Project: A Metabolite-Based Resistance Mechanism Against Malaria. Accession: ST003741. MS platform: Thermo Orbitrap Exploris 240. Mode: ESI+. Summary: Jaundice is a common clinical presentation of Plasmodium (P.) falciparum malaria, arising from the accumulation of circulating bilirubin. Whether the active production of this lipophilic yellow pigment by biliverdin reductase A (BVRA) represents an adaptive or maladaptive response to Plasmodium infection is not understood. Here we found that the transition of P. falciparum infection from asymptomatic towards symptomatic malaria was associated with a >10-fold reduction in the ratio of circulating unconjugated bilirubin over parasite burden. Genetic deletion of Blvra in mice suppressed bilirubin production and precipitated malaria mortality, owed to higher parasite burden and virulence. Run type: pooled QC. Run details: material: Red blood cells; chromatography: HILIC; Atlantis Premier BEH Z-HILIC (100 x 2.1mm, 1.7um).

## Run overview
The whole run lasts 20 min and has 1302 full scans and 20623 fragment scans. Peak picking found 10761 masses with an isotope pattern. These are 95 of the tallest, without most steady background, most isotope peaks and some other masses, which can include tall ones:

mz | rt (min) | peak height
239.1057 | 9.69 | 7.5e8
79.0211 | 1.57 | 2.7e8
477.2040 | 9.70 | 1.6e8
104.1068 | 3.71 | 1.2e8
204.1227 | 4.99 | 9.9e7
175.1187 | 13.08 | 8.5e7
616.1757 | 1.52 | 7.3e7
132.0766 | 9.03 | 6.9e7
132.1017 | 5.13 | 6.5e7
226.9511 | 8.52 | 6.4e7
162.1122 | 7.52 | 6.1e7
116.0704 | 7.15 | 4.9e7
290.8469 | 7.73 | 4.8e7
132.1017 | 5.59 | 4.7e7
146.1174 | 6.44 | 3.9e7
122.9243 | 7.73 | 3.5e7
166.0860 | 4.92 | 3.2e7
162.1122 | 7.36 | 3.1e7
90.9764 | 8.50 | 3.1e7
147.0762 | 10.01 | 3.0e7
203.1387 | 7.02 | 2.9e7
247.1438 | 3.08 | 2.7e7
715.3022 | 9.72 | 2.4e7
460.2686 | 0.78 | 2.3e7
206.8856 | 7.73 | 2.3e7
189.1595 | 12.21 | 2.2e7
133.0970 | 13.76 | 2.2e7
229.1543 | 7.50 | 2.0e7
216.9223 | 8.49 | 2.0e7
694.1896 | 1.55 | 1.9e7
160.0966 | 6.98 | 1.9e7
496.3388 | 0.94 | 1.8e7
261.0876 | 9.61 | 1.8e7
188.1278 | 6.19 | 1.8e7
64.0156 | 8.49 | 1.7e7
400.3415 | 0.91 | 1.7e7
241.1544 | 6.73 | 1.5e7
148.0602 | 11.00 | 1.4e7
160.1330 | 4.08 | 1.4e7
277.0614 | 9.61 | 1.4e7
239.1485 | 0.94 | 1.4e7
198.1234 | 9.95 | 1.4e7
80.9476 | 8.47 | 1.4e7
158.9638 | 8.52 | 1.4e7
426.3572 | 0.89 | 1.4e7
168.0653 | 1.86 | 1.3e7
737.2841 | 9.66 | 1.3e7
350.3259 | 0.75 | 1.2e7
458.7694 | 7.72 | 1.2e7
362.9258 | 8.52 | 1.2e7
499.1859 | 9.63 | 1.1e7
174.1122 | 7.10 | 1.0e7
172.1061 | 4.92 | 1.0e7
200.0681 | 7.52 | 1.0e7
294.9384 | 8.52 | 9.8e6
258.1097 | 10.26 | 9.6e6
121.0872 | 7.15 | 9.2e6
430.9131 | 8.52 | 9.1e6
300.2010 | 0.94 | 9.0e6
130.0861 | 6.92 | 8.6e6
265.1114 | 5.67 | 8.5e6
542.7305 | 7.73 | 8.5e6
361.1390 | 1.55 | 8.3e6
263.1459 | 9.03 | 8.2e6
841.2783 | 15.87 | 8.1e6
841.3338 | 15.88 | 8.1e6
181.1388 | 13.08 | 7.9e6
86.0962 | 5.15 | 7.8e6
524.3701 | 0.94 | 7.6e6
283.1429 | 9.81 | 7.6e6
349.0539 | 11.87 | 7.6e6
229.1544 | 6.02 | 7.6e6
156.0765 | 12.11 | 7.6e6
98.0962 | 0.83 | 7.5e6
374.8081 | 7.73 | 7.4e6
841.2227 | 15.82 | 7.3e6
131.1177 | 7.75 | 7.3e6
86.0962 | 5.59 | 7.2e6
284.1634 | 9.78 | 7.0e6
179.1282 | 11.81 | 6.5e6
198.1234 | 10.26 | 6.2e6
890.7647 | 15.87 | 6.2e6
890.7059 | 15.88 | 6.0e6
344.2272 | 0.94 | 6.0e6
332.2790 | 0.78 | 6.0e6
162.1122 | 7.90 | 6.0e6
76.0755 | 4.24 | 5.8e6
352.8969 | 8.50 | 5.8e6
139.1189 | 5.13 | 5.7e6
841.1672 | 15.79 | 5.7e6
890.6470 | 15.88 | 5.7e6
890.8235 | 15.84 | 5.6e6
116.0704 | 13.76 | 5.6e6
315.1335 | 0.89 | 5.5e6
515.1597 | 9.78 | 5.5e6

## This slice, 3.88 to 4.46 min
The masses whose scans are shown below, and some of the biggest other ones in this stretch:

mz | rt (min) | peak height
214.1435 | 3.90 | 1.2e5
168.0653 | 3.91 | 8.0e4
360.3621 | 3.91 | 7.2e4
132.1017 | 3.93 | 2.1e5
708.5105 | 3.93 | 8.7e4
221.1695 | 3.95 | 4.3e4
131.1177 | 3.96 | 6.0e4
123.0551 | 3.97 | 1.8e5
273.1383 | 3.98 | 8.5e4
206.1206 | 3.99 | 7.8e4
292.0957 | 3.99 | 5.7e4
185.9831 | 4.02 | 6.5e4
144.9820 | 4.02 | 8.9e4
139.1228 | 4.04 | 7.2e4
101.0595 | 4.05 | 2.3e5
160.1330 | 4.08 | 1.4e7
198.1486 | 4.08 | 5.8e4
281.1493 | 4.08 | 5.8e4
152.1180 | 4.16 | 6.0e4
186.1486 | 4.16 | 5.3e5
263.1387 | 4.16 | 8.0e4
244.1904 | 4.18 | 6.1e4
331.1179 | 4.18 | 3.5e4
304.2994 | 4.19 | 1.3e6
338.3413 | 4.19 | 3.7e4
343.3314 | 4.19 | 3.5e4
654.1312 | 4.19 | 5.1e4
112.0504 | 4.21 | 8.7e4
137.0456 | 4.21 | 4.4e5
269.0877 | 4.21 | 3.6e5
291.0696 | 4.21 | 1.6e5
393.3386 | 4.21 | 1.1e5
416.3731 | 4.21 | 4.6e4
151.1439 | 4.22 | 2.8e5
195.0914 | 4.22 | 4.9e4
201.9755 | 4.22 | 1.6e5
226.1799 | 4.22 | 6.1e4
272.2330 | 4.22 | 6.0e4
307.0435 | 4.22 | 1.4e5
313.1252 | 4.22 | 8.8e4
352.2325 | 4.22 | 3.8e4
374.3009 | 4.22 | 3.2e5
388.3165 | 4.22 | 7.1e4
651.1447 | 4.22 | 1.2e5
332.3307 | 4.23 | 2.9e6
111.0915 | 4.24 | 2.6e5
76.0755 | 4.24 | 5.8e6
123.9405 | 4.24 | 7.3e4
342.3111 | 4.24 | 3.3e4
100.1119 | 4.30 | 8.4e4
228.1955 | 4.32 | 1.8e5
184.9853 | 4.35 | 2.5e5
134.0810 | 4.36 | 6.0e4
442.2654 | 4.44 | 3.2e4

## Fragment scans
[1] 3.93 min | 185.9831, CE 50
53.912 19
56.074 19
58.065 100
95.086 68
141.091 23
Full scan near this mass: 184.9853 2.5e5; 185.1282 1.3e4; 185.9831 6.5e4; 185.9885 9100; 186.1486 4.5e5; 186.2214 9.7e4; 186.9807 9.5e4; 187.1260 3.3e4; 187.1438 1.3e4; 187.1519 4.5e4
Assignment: Reads as inorganic or metal-containing ion. This scan alone may not settle the call. The spectrum may be mixed.

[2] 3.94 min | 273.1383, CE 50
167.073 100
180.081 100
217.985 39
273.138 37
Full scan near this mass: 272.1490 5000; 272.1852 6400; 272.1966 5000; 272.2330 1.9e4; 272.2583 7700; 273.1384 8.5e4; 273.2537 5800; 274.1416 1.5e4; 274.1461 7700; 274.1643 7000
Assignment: Tentative composition C19H17N2+.
Ranked candidates for C19H16N2 [M+H]+:
- N,N'-diphenylbenzenecarboximidamide, c1ccc(N=C(Nc2ccccc2)c2ccccc2)cc1 (0.28)
- N-(benzhydrylideneamino)aniline, c1ccc(NN=C(c2ccccc2)c2ccccc2)cc1 (0.03)
- none of these (0.69)
Peak assignments:
- 167.073 C12H9N+•
- 180.081 C13H10N+
- 273.138 C19H17N2+ precursor

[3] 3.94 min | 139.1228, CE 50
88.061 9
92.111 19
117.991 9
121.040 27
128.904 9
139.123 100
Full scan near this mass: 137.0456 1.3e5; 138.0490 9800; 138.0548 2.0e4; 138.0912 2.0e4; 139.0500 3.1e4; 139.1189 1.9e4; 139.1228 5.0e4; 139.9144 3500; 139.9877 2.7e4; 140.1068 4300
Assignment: Tentative composition C8H15N2+. The spectrum may be mixed.

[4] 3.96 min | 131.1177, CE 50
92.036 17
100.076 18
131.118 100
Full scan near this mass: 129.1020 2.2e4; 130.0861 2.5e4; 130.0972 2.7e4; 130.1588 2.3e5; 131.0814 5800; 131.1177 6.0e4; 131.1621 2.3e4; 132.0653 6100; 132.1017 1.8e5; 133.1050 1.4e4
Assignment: Ion C6H15N2O+, likely [M+H]+ of C6H14N2O; structure open. This scan alone may not settle the call.
Ranked candidates for C6H14N2O [M+H]+:
- N-ethyl-N-(methylaminomethyl)acetamide, CCN(CNC)C(C)=O (0.09)
- N-methyl-N-(methylaminomethyl)propanamide, CCC(=O)N(C)CNC (0.03)
- none of these (0.88)
Peak assignments:
- 100.076 C5H10NO+
- 131.118 C6H15N2O+ precursor

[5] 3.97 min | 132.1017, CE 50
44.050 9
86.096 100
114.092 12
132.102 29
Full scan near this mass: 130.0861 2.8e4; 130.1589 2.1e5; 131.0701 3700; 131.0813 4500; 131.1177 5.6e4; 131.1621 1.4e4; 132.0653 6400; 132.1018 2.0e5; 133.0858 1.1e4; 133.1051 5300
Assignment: Ion C6H14NO2+, likely [M+H]+ of C6H13NO2; structure open.
Ranked candidates for C6H13NO2 [M+H]+:
- Leucine, CC(C)CC(N)C(=O)O (0.14)
- none of these (0.86)
Peak assignments:
- 44.050 C2H6N+
- 86.096 C5H12N+
- 132.102 C6H14NO2+ precursor

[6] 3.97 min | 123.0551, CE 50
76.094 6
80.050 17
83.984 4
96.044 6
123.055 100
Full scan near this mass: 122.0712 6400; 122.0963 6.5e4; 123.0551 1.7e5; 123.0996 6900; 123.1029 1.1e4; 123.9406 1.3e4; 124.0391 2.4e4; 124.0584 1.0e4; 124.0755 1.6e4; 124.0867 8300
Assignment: Tentatively Isonicotinamide, NC(=O)c1ccncc1 or a related isomer (C6H6N2O, [M+H]+).
Peak assignments:
- 80.050 C5H6N+
- 96.044 C5H6NO+
- 123.055 C6H7N2O+ precursor

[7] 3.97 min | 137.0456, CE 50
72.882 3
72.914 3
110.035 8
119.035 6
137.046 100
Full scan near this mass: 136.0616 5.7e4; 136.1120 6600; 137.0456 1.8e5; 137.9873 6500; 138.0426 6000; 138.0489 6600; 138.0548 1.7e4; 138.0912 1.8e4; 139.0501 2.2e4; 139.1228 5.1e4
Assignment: Tentatively Allopurinol, Oc1ncnc2n[nH]cc12 or a related isomer (C5H4N4O, [M+H]+). Class: Pyrazolopyrimidines.
Ranked candidates for C5H4N4O [M+H]+:
- Allopurinol, Oc1ncnc2n[nH]cc12 (0.48)
- Hypoxanthine, Oc1ncnc2nc[nH]c12 (0.16)
- none of these (0.36)
Peak assignments:
- 110.035 C4H4N3O+
- 119.035 C5H3N4+
- 137.046 C5H5N4O+ precursor

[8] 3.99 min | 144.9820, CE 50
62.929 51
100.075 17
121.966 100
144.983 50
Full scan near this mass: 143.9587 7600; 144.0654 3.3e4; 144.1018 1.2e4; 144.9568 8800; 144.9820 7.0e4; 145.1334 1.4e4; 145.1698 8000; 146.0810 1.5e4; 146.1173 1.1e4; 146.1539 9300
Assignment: Reads as inorganic or metal-containing ion. This scan alone may not settle the call.

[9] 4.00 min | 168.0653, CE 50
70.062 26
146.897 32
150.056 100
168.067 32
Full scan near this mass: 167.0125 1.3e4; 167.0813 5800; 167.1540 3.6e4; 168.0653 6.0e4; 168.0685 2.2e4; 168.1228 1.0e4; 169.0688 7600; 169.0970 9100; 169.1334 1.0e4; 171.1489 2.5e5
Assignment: Ion C8H10NO3+, likely [M+H]+ of C8H9NO3; structure open.
Ranked candidates for C8H9NO3 [M+H]+:
- 4,5,6,7-tetrahydrofuro[3,2-b]pyridine-3-carboxylic acid, O=C(O)c1coc2c1NCCC2 (0.15)
- 1-cyclopropyl-2-oxo-3H-pyrrole-4-carboxylic acid, O=C(O)C1=CN(C2CC2)C(=O)C1 (0.06)
- Pyridoxal, Cc1ncc(CO)c(C=O)c1O (0.05)
- none of these (0.74)
Peak assignments:
- 150.056 C8H8NO2+
- 168.067 C8H10NO3+ precursor

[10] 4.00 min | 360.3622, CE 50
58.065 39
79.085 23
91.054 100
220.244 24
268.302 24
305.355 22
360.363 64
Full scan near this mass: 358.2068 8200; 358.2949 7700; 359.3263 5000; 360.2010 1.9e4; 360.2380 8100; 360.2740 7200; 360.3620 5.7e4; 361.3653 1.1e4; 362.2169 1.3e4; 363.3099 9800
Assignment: The ion is C25H46N+. Class: Benzene and substituted derivatives. This scan alone may not settle the call.
Peak assignments:
- 58.065 C3H8N+
- 91.054 C7H7+
- 360.363 C25H46N+ precursor

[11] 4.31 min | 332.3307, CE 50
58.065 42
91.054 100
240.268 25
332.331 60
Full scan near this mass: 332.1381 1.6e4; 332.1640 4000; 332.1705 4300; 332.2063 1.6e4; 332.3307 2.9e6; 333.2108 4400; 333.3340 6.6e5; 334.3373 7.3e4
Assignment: Benzyl-dimethyl-tetradecylammonium, CCCCCCCCCCCCCC[N+](C)(C)Cc1ccccc1 or a close isomer (C23H42N, [M]+). Class: Benzene and substituted derivatives.
Peak assignments:
- 58.065 C3H8N+
- 91.054 C7H7+
- 240.268 C16H34N+
- 332.331 C23H42N+ precursor

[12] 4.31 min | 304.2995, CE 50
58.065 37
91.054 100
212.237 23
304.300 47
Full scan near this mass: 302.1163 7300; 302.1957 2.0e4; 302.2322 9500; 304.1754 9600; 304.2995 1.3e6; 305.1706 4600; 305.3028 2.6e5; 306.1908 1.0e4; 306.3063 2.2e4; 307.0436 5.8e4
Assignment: Benzododecinium, CCCCCCCCCCCC[N+](C)(C)Cc1ccccc1 or a close isomer (C21H38N, [M]+). Class: Benzene and substituted derivatives.
Peak assignments:
- 58.065 C3H8N+
- 91.054 C7H7+
- 212.237 C14H30N+
- 304.300 C21H38N+ precursor

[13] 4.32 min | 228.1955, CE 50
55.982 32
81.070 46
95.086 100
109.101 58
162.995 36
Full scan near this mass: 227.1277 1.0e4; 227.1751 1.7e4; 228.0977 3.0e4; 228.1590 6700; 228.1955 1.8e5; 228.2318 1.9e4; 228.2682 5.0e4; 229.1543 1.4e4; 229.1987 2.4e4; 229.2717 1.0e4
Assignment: The ion is C13H26NO2+.
Peak assignments:
- 81.070 C6H9+
- 95.086 C7H11+
- 109.101 C8H13+

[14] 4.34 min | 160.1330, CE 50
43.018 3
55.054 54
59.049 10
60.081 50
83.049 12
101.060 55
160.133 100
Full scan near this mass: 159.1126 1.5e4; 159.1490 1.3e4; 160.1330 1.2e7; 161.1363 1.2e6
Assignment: The ion is C8H18NO2+.
Peak assignments:
- 43.018 C2H3O+
- 55.054 C4H7+
- 59.049 C3H7O+
- 60.081 C3H10N+
- 83.049 C5H7O+
- 101.060 C5H9O2+
- 160.133 C8H18NO2+ precursor

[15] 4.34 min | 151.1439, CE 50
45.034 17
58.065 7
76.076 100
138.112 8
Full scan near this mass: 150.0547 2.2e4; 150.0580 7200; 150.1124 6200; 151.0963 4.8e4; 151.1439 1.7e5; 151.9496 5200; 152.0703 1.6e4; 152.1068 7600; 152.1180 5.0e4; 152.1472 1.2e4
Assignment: The ion is C6H19N2O2+.
Peak assignments:
- 45.034 C2H5O+
- 58.065 C3H8N+
- 76.076 C3H10NO+

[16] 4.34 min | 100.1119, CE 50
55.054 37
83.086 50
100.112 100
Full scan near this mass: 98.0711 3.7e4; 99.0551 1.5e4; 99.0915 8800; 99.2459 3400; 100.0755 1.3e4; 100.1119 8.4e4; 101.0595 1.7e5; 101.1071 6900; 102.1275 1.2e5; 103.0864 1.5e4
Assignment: The ion is C6H14N+.
Peak assignments:
- 55.054 C4H7+
- 83.086 C6H11+
- 100.112 C6H14N+ precursor

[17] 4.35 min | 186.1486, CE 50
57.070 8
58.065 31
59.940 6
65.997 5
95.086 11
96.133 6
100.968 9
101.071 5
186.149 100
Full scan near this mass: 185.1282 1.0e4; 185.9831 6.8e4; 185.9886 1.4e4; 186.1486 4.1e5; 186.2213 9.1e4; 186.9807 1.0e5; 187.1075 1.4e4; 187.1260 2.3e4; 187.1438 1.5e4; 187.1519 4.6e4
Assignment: The ion is C10H20NO2+.
Peak assignments:
- 57.070 C4H9+
- 58.065 C3H8N+
- 95.086 C7H11+
- 186.149 C10H20NO2+ precursor

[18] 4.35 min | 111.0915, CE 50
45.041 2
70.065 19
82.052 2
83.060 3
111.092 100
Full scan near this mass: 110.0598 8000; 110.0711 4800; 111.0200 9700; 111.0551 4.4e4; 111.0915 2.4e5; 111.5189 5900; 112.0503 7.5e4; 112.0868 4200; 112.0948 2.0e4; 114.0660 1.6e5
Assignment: The ion is C6H11N2+.
Peak assignments:
- 70.065 C4H8N+
- 83.060 C4H7N2+
- 111.092 C6H11N2+ precursor

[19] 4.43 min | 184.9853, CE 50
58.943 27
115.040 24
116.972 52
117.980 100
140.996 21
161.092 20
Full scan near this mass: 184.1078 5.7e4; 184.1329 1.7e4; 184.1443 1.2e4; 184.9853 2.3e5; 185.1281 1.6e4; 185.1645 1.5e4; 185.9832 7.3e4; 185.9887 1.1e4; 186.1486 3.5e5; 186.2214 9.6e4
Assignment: Reads as inorganic or metal-containing ion.

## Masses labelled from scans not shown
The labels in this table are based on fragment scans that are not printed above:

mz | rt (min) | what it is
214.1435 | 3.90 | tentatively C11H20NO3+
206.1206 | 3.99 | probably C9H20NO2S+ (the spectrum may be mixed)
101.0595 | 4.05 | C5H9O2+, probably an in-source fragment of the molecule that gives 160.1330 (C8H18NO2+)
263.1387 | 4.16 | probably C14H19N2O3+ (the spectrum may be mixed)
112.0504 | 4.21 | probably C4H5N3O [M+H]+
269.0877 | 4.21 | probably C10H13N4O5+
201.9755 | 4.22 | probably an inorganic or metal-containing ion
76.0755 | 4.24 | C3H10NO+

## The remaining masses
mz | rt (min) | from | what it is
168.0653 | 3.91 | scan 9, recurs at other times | probably C8H9NO3 [M+H]+ (perhaps background, or a peak's tail)
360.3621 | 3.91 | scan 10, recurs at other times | probably C25H46N+ (perhaps background, or a peak's tail)
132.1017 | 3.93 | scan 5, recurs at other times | probably C6H13NO2 [M+H]+ (perhaps background, or a peak's tail)
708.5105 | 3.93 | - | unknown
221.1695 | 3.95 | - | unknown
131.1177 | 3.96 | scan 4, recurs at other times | probably C6H14N2O [M+H]+ (perhaps background, or a peak's tail)
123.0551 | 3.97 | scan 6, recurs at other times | tentatively Isonicotinamide or an isomer, C6H6N2O [M+H]+ (perhaps background, or a peak's tail)
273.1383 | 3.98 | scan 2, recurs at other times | tentatively C19H17N2+ (perhaps background, or a peak's tail)
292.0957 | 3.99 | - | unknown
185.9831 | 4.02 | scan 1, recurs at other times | probably an inorganic or metal-containing ion (perhaps background, or a peak's tail)
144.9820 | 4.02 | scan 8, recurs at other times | probably an inorganic or metal-containing ion (perhaps background, or a peak's tail)
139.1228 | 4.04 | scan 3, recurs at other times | tentatively C8H15N2+ (the spectrum may be mixed) (perhaps background, or a peak's tail)
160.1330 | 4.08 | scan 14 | C8H18NO2+
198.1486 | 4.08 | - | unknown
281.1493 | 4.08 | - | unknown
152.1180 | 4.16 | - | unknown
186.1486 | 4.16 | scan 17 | C10H20NO2+
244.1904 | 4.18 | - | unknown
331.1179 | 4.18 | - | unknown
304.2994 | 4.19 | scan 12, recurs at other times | Benzododecinium or an isomer, C21H38N [M]+, usually a lab contaminant (perhaps background, or a peak's tail)
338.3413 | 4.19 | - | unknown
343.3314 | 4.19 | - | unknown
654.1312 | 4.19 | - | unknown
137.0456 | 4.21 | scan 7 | tentatively Allopurinol or an isomer, C5H4N4O [M+H]+
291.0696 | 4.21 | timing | probably [M+Na]+ of the molecule that gives 269.0877 (C10H12N4O5)
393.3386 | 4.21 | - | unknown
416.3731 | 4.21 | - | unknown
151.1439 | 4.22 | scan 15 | C6H19N2O2+
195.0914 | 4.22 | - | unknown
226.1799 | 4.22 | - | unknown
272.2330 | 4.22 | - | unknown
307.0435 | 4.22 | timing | probably [M+K]+ of the molecule that gives 269.0877 (C10H12N4O5)
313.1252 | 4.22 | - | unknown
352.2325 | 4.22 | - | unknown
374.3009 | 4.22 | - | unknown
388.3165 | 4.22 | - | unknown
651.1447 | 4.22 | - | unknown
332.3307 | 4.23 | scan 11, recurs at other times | Benzyl-dimethyl-tetradecylammonium or an isomer, C23H42N [M]+, usually a lab contaminant (perhaps background, or a peak's tail)
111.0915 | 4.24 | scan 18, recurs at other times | C6H11N2+ (perhaps background, or a peak's tail)
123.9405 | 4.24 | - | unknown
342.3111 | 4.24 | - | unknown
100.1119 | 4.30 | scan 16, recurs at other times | C6H14N+ (perhaps background, or a peak's tail)
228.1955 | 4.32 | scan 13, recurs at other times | C13H26NO2+ (perhaps background, or a peak's tail)
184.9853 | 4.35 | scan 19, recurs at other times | probably an inorganic or metal-containing ion (perhaps background, or a peak's tail)
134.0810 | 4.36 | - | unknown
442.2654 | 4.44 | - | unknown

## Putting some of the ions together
- At 4.21 min, 3 masses probably come from one molecule, C10H12N4O5: 269.0877 [M+H]+, 291.0696 [M+Na]+ and 307.0435 [M+K]+.